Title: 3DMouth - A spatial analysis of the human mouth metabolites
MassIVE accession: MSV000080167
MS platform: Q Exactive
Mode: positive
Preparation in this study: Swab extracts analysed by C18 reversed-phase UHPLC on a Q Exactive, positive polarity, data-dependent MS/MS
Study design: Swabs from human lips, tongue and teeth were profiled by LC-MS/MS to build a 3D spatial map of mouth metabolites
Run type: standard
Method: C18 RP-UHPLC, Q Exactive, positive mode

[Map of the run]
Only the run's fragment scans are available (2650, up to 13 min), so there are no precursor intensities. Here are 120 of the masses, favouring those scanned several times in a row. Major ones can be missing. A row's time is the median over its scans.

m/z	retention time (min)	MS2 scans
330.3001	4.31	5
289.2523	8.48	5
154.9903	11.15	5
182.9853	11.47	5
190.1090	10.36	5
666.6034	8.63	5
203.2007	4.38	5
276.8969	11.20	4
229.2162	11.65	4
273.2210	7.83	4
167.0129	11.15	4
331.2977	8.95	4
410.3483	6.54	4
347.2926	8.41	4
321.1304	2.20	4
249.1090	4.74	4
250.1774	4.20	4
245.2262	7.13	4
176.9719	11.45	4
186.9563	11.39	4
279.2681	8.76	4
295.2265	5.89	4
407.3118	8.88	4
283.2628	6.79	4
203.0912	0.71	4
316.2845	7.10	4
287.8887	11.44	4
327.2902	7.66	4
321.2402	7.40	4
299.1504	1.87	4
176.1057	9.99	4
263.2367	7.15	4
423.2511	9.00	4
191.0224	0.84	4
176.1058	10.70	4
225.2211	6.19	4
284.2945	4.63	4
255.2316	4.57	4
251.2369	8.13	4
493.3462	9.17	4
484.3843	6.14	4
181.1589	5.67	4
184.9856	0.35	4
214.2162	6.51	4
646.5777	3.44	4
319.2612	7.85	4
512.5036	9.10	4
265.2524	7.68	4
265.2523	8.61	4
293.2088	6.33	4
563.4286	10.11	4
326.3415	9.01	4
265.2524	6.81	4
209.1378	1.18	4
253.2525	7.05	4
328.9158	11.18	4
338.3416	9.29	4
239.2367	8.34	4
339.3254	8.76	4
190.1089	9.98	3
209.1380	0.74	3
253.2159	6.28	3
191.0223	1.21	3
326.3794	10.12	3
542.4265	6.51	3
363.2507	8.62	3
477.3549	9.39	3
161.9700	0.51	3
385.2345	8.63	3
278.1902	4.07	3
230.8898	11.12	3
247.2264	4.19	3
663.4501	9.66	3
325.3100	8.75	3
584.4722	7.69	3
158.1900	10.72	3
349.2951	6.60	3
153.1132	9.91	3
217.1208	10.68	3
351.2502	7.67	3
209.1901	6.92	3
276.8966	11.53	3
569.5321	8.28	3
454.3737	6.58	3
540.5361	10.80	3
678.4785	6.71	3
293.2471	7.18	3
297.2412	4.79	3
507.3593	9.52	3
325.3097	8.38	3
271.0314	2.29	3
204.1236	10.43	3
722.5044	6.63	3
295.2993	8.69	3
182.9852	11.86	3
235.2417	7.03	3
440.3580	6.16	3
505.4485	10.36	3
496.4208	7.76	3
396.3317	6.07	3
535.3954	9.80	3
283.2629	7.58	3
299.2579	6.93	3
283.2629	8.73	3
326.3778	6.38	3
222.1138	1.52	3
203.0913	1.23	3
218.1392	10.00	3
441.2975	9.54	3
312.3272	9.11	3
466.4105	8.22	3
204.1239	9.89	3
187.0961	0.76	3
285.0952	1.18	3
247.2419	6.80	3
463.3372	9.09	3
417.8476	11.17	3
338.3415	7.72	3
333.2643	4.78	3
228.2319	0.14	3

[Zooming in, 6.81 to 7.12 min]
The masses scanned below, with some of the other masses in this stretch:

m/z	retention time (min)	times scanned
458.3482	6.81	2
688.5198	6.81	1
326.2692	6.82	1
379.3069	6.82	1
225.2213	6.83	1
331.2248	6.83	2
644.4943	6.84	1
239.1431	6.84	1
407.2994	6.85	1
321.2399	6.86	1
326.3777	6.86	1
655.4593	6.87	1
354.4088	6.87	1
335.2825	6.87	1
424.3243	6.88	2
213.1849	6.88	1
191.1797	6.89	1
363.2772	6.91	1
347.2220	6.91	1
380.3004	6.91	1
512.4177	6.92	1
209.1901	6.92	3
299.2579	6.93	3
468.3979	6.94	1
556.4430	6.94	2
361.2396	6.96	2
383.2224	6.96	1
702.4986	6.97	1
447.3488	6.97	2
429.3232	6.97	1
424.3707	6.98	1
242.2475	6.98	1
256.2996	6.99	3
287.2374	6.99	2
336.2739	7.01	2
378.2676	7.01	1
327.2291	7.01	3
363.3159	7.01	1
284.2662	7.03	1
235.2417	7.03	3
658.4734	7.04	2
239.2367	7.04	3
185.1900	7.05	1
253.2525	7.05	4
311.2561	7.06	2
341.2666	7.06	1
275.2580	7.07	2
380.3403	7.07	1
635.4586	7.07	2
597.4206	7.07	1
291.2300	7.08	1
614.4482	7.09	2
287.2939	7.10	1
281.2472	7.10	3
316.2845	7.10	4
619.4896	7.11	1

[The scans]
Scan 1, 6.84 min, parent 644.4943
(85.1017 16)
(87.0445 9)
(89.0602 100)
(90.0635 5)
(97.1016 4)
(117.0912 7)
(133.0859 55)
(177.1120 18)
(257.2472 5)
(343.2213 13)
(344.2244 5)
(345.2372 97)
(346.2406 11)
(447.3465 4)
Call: Ion C32H70NO11+, likely [M+NH4]+ of C32H66O11; structure open. Class: Organooxygen compounds.
Possible structures for C32H66O11 [M+NH4]+ (probability):
  CCCCCCCCCCCCOCCOCCOCCOCCOCCOCCOCCOCCOCCOCCO (0.49)
  CC(C)CC(C)CC(CC(C)C)OCCOCCOCCOCCOCCOCCOCCOCCOCCOCCO (0.04)
  other (0.47)
Peak formulas, by exact mass:
  85.1017 C6H13+
  87.0445 C4H7O2+
  89.0602 C4H9O2+
  117.0912 C6H13O2+
  133.0859 C6H13O3+
  177.1120 C8H17O4+
  257.2472 C16H33O2+

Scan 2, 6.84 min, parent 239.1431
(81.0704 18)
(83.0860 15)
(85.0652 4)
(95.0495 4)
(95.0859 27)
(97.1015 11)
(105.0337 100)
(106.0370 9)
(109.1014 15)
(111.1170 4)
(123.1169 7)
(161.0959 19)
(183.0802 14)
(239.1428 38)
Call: Ion C17H19O+, likely [M+H]+ of C17H18O; structure open. Class: Benzene and substituted derivatives.
Peak formulas, by exact mass:
  81.0704 C6H9+
  83.0860 C6H11+
  95.0495 C6H7O+
  95.0859 C7H11+
  97.1015 C7H13+
  105.0337 C7H5O+
  109.1014 C8H13+
  161.0959 C11H13O+ loss of C6H6
  183.0802 C13H11O+ loss of C4H8
  239.1428 C17H19O+ precursor

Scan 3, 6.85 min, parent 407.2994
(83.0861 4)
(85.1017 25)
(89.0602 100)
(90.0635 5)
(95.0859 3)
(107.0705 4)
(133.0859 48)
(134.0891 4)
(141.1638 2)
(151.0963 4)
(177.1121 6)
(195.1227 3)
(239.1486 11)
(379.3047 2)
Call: Best ion formula, uncertain: C21H43O7+.
Peak formulas, by exact mass:
  85.1017 C6H13+
  89.0602 C4H9O2+
  133.0859 C6H13O3+
  177.1121 C8H17O4+
  239.1486 C10H23O6+

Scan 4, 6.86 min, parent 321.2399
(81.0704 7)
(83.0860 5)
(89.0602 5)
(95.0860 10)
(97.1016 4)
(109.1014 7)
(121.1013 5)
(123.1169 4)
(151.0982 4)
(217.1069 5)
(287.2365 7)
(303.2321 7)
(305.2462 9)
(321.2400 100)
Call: Best ion formula, uncertain: C18H34NaO3+.
Peak formulas, by exact mass:
  81.0704 C6H9+
  83.0860 C6H11+
  95.0860 C7H11+
  97.1016 C7H13+
  109.1014 C8H13+
  121.1013 C9H13+
  321.2400 C18H34NaO3+ precursor

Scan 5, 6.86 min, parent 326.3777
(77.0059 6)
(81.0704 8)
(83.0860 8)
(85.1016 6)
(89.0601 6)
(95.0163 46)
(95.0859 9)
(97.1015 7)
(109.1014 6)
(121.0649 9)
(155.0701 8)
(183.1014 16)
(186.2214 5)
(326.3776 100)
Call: Best ion formula, uncertain: C22H48N+.

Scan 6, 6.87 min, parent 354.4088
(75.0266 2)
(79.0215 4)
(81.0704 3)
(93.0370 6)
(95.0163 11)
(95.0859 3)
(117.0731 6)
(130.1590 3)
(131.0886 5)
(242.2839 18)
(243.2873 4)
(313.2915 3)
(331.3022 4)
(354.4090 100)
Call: Composition C24H52N+; not identified further.

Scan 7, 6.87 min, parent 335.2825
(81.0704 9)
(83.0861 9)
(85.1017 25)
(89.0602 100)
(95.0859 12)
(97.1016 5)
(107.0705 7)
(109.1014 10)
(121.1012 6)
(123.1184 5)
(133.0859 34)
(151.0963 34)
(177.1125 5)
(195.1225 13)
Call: Small ions: 133.0859 C6H13O3+, 121.1012 C9H13+, 109.1014 C8H13+, 107.0705 C4H11O3+, 97.1016 C7H13+, 95.0859 C7H11+, 89.0602 C4H9O2+, 85.1017 C6H13+, 83.0861 C6H11+, 81.0704 C6H9+. Possible markers: 133.0859 (polyethylene glycol unit), 89.0602 (polyethylene glycol unit). No confident formula. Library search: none.

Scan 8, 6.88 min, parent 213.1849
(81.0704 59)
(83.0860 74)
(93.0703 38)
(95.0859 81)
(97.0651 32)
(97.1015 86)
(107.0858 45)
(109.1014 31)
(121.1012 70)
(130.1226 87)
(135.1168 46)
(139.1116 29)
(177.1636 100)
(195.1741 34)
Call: [M+H]+ of C13H24O2; a weak lead is delta-Tridecalactone, CCCCCCCCC1CCCC(=O)O1 or something close to it. Class: Lactones.
Peak formulas, by exact mass:
  81.0704 C6H9+
  83.0860 C6H11+
  93.0703 C7H9+
  95.0859 C7H11+
  97.0651 C6H9O+
  97.1015 C7H13+
  107.0858 C8H11+
  109.1014 C8H13+
  135.1168 C10H15+
  139.1116 C9H15O+ loss of C4H10O
  177.1636 C13H21+ loss of 2 H2O
  195.1741 C13H23O+ loss of H2O

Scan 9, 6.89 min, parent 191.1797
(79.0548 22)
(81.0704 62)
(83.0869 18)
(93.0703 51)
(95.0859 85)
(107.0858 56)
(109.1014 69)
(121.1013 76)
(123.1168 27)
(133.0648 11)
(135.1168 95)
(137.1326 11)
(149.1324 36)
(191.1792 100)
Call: Composition C14H23+; not identified further.
Peak formulas, by exact mass:
  79.0548 C6H7+
  81.0704 C6H9+
  93.0703 C7H9+ loss of C7H14
  95.0859 C7H11+ loss of C7H12
  107.0858 C8H11+ loss of C6H12
  109.1014 C8H13+ loss of C6H10
  121.1013 C9H13+ loss of C5H10
  135.1168 C10H15+ loss of C4H8
  137.1326 C10H17+ loss of C4H6
  149.1324 C11H17+ loss of C3H6
  191.1792 C14H23+ precursor

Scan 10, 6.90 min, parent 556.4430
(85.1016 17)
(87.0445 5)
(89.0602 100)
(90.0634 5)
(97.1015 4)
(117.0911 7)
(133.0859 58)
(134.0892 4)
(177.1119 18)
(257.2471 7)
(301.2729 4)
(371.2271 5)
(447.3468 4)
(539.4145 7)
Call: [M+NH4]+ of C28H58O9; a weak lead is Octaethylene glycol monododecyl ether, CCCCCCCCCCCCOCCOCCOCCOCCOCCOCCOCCOCCO or something close to it. Class: Organooxygen compounds.
Peak formulas, by exact mass:
  85.1016 C6H13+
  87.0445 C4H7O2+
  89.0602 C4H9O2+
  117.0911 C6H13O2+
  133.0859 C6H13O3+
  177.1119 C8H17O4+
  257.2471 C16H33O2+
  371.2271 C16H35O9+
  539.4145 C28H59O9+ loss of NH3

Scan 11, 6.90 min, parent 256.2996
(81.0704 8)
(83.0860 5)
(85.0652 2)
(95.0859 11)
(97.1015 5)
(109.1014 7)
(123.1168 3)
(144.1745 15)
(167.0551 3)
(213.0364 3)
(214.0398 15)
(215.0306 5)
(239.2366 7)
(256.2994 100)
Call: Composition C17H38N+; not identified further.

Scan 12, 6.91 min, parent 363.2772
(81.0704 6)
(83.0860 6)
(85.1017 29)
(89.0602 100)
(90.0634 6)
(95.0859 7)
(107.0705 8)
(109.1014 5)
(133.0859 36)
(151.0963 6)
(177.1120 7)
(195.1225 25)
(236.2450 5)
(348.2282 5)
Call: Small ions: 133.0859 C6H13O3+, 107.0705 C4H11O3+, 95.0859 C7H11+, 89.0602 C4H9O2+, 85.1017 C6H13+, 83.0860 C6H11+, 81.0704 C6H9+. Possible markers: 133.0859 (polyethylene glycol unit), 89.0602 (polyethylene glycol unit). No confident formula. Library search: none.

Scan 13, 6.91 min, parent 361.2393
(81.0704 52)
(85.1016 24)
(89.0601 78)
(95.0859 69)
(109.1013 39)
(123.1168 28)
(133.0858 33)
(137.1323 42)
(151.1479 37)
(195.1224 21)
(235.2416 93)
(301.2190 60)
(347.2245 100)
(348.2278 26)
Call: Neutral losses: C2H4O2 to 301.2190. Small ions: 151.1479 C11H19+, 137.1323 C10H17+, 109.1013 C8H13+, 95.0859 C7H11+, 89.0601 C4H9O2+, 85.1016 C6H13+, 81.0704 C6H9+. Possible markers: 89.0601 (polyethylene glycol unit). Tentative formulas, best first: C19H37O4S+ 0.11. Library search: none.

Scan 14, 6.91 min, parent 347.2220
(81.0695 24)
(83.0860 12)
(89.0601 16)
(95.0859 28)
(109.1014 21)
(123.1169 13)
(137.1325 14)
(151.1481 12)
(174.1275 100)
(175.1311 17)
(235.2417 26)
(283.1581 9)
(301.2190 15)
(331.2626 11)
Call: Best ion formula, uncertain: C21H31O4+.

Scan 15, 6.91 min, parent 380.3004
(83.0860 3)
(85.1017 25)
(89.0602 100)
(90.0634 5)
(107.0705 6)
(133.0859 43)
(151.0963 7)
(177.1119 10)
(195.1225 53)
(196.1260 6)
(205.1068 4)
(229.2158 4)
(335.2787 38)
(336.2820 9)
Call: Ion C19H42NO6+, likely [M+NH4]+ of C19H38O6; structure open. Class: Carboxylic acids and derivatives.
Possible structures for C19H38O6 [M+NH4]+ (probability):
  CCCCCCCCCCOCCOCCOCCOCCOC=O (in silico) (0.18)
  other (0.82)
Peak formulas, by exact mass:
  85.1017 C6H13+
  89.0602 C4H9O2+
  107.0705 C4H11O3+
  133.0859 C6H13O3+
  151.0963 C6H15O4+
  177.1119 C8H17O4+
  195.1225 C8H19O5+
  229.2158 C14H29O2+
  335.2787 C18H39O5+ loss of CH3NO

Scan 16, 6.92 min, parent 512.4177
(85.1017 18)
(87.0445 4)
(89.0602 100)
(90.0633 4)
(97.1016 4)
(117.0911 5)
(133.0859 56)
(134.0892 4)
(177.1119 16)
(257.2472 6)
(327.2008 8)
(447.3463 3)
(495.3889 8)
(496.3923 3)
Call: [M+NH4]+ of C26H54O8; probably Dodecylheptaglycol, CCCCCCCCCCCCOCCOCCOCCOCCOCCOCCOCCO or a near isomer. Class: Organooxygen compounds.
Peak formulas, by exact mass:
  85.1017 C6H13+
  89.0602 C4H9O2+
  117.0911 C6H13O2+
  133.0859 C6H13O3+
  177.1119 C8H17O4+
  257.2472 C16H33O2+
  327.2008 C14H31O8+
  495.3889 C26H55O8+ loss of NH3

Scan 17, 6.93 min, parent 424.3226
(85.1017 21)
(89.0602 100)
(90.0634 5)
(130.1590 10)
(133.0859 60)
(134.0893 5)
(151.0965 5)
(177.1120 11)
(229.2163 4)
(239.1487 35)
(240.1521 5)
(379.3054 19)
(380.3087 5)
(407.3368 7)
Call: Small ions: 133.0859 C6H13O3+, 130.1590 C8H20N+, 89.0602 C4H9O2+, 85.1017 C6H13+. Possible markers: 133.0859 (polyethylene glycol unit), 89.0602 (polyethylene glycol unit). No confident formula. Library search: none.

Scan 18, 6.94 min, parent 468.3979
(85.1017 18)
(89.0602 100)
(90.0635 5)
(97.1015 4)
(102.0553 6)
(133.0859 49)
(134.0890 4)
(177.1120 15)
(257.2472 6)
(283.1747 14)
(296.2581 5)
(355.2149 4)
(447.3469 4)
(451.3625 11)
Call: Small ions: 133.0859 C6H13O3+, 102.0553 C4H8NO2+, 89.0602 C4H9O2+, 85.1017 C6H13+. Possible markers: 133.0859 (polyethylene glycol unit), 89.0602 (polyethylene glycol unit). No confident formula. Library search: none.

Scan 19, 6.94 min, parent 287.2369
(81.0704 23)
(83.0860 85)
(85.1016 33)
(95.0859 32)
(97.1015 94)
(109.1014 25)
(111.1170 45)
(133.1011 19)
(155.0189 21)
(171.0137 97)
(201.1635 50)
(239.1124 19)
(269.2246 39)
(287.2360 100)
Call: Composition C20H31O+; not identified further.
Peak formulas, by exact mass:
  81.0704 C6H9+
  83.0860 C6H11+
  85.1016 C6H13+
  95.0859 C7H11+
  97.1015 C7H13+
  109.1014 C8H13+
  111.1170 C8H15+
  133.1011 C10H13+
  201.1635 C15H21+ loss of C5H10O
  287.2360 C20H31O+ precursor

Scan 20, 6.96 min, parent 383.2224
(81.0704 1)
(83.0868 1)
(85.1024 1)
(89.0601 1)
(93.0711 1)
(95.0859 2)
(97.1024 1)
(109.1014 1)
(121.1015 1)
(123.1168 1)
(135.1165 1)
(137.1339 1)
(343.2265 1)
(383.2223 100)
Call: Best ion formula, uncertain: C24H31O4+.
Peak formulas, by exact mass:
  81.0704 C6H9+
  95.0859 C7H11+
  109.1014 C8H13+
  121.1015 C9H13+
  135.1165 C10H15+
  383.2223 C24H31O4+ precursor

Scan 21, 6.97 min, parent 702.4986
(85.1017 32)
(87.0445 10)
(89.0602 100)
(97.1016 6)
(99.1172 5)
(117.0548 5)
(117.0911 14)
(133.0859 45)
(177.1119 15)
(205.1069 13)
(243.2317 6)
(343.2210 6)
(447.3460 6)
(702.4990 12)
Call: Small ions: 133.0859 C6H13O3+, 117.0911 C6H13O2+, 117.0548 C5H9O3+, 97.1016 C7H13+, 89.0602 C4H9O2+, 87.0445 C4H7O2+, 85.1017 C6H13+. Possible markers: 133.0859 (polyethylene glycol unit), 89.0602 (polyethylene glycol unit). No confident formula. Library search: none.

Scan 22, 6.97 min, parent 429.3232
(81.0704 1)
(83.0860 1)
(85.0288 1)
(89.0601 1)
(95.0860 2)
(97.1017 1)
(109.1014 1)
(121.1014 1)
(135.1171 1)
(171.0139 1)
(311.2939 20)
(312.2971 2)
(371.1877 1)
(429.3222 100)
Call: Small ions: 109.1014 C8H13+, 95.0860 C7H11+, 81.0704 C6H9+. No confident formula. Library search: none.

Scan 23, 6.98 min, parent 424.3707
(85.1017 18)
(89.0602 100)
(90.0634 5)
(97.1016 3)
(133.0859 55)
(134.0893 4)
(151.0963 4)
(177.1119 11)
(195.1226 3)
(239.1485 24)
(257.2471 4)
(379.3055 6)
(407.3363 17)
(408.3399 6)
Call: Small ions: 133.0859 C6H13O3+, 89.0602 C4H9O2+, 85.1017 C6H13+. Possible markers: 133.0859 (polyethylene glycol unit), 89.0602 (polyethylene glycol unit). No confident formula. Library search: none.

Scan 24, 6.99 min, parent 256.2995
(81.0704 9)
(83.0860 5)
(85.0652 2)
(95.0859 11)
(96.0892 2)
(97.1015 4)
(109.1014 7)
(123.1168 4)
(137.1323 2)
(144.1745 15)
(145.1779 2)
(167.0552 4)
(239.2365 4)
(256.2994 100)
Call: Composition C17H38N+; not identified further.

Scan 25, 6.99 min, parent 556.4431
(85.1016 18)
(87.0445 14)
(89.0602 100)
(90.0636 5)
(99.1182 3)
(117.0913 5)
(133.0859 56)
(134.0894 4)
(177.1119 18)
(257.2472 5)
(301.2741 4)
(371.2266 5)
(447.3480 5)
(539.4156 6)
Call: [M+NH4]+ of C28H58O9; a weak lead is Octaethylene glycol monododecyl ether, CCCCCCCCCCCCOCCOCCOCCOCCOCCOCCOCCOCCO or something close to it. Class: Organooxygen compounds.
Peak formulas, by exact mass:
  85.1016 C6H13+
  87.0445 C4H7O2+
  89.0602 C4H9O2+
  117.0913 C6H13O2+
  133.0859 C6H13O3+
  177.1119 C8H17O4+
  257.2472 C16H33O2+
  539.4156 C28H59O9+ loss of NH3

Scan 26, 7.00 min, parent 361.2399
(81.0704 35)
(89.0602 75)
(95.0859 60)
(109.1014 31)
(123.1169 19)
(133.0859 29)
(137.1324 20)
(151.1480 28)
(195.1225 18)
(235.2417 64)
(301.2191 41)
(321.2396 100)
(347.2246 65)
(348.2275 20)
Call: Best ion formula, uncertain: C19H37O4S+. This spectrum alone may not be enough to confirm it.
Possible structures for C19H36O4S [M+H]+ (probability):
  methyl 3-(3-dodecoxy-3-oxopropyl)sulfanylpropanoate, CCCCCCCCCCCCOC(=O)CCSCCC(=O)OC (0.29)
  other (0.71)
Peak formulas, by exact mass:
  81.0704 C6H9+
  95.0859 C7H11+
  109.1014 C8H13+
  137.1324 C10H17+
  151.1480 C11H19+
  235.2417 C17H31+
  301.2191 C17H33O2S+ loss of C2H4O2
  347.2246 C18H35O4S+ loss of CH2

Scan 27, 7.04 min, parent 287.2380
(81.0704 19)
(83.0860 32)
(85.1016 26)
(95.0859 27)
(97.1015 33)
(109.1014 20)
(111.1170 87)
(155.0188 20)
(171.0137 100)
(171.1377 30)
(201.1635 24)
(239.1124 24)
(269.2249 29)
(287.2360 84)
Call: Composition C20H31O+; not identified further.
Peak formulas, by exact mass:
  81.0704 C6H9+
  83.0860 C6H11+
  85.1016 C6H13+
  95.0859 C7H11+
  97.1015 C7H13+
  109.1014 C8H13+
  111.1170 C8H15+
  201.1635 C15H21+ loss of C5H10O
  287.2360 C20H31O+ precursor

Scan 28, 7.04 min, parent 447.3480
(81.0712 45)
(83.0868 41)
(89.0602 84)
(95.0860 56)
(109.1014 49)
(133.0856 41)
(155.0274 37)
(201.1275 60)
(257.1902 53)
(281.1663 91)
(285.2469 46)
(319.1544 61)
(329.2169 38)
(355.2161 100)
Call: Small ions: 109.1014 C8H13+, 95.0860 C7H11+, 89.0602 C4H9O2+. Possible markers: 89.0602 (polyethylene glycol unit). No confident formula. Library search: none.

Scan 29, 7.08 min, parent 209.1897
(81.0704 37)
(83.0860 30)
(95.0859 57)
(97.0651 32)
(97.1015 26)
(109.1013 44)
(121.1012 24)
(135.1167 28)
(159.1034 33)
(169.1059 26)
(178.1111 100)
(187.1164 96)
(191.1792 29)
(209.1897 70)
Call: Composition C14H25O+; not identified further.
Peak formulas, by exact mass:
  81.0704 C6H9+
  83.0860 C6H11+
  95.0859 C7H11+
  97.0651 C6H9O+
  97.1015 C7H13+
  109.1013 C8H13+
  121.1012 C9H13+ loss of C5H12O
  135.1167 C10H15+ loss of C4H10O
  191.1792 C14H23+ loss of H2O
  209.1897 C14H25O+ precursor

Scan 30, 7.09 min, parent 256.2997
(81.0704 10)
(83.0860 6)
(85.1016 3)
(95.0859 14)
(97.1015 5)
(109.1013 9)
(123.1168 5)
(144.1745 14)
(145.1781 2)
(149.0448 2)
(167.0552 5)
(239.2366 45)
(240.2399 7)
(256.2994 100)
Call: Composition C17H38N+; not identified further. This scan alone may not settle the call.

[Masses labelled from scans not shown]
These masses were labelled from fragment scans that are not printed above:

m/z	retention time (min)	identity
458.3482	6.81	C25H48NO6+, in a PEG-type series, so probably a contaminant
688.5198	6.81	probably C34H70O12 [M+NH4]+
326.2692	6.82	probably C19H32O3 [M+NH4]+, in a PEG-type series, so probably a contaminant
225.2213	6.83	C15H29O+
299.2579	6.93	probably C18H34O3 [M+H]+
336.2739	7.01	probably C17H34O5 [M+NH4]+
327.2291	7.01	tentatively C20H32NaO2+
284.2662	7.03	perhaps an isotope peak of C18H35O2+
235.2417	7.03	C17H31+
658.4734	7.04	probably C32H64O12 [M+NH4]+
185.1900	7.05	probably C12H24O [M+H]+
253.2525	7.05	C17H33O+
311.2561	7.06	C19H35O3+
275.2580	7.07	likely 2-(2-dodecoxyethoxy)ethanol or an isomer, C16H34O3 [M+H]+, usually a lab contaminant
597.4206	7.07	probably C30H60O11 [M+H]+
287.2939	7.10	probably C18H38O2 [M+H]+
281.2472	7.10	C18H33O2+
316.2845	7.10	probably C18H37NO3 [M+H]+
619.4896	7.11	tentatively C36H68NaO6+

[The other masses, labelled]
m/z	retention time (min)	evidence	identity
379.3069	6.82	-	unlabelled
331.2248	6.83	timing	probably [M+Na]+ of the molecule that gives 326.2692 (C19H32O3), in a PEG-type series, so probably a contaminant
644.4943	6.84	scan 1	probably C32H66O11 [M+NH4]+
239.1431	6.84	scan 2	probably C17H18O [M+H]+
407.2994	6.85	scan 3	tentatively C21H43O7+
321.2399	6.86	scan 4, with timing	probably [M+Na]+ of the molecule that gives 299.2579 (C18H34O3)
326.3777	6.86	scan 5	tentatively C22H48N+
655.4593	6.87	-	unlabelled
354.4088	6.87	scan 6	probably C24H52N+
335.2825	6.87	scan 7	unlabelled
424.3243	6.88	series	likely an ethoxylated polymer, one of a series 44.026 Da apart in neutral mass
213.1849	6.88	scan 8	tentatively delta-Tridecalactone or an isomer, C13H24O2 [M+H]+
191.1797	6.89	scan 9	C14H23+
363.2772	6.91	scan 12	unlabelled
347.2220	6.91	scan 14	tentatively C21H31O4+
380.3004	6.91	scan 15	probably C19H38O6 [M+NH4]+
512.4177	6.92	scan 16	likely Dodecylheptaglycol or an isomer, C26H54O8 [M+NH4]+, usually a lab contaminant
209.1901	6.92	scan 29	C14H25O+
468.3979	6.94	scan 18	unlabelled
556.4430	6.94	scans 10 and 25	tentatively Octaethylene glycol monododecyl ether or an isomer, C28H58O9 [M+NH4]+, usually a lab contaminant
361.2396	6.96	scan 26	tentatively C19H37O4S+
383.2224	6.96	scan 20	tentatively C24H31O4+
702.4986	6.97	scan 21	unlabelled
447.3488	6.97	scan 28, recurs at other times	unlabelled (perhaps background, or a peak's tail)
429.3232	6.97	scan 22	unlabelled
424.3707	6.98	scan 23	unlabelled
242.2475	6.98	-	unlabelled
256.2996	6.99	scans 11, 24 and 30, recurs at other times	probably C17H38N+ (perhaps background, or a peak's tail)
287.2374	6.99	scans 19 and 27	C20H31O+
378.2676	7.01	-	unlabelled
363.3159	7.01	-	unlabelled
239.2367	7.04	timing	probably [M+H-2H2O]+ of the molecule that gives 275.2580 (likely 2-(2-dodecoxyethoxy)ethanol or an isomer), usually a lab contaminant
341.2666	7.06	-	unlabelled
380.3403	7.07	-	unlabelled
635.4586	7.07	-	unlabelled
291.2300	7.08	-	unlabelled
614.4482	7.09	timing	probably [M+NH4]+ of the molecule that gives 597.4206 (C30H60O11)

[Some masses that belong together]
- At 6.82 min, 2 masses probably come from one molecule, C19H32O3, in a PEG-type series, so probably a contaminant: 326.2692 [M+NH4]+ and 331.2248 [M+Na]+.
- At 6.93 min, 2 masses probably come from one molecule, C18H34O3: 299.2579 [M+H]+ and 321.2399 [M+Na]+.
- At 7.07 min, 2 masses probably come from one molecule, likely 2-(2-dodecoxyethoxy)ethanol or an isomer (C16H34O3), usually a lab contaminant: 275.2580 [M+H]+ and 239.2367 [M+H-2H2O]+.
- At 7.07 min, 2 masses probably come from one molecule, C30H60O11: 597.4206 [M+H]+ and 614.4482 [M+NH4]+.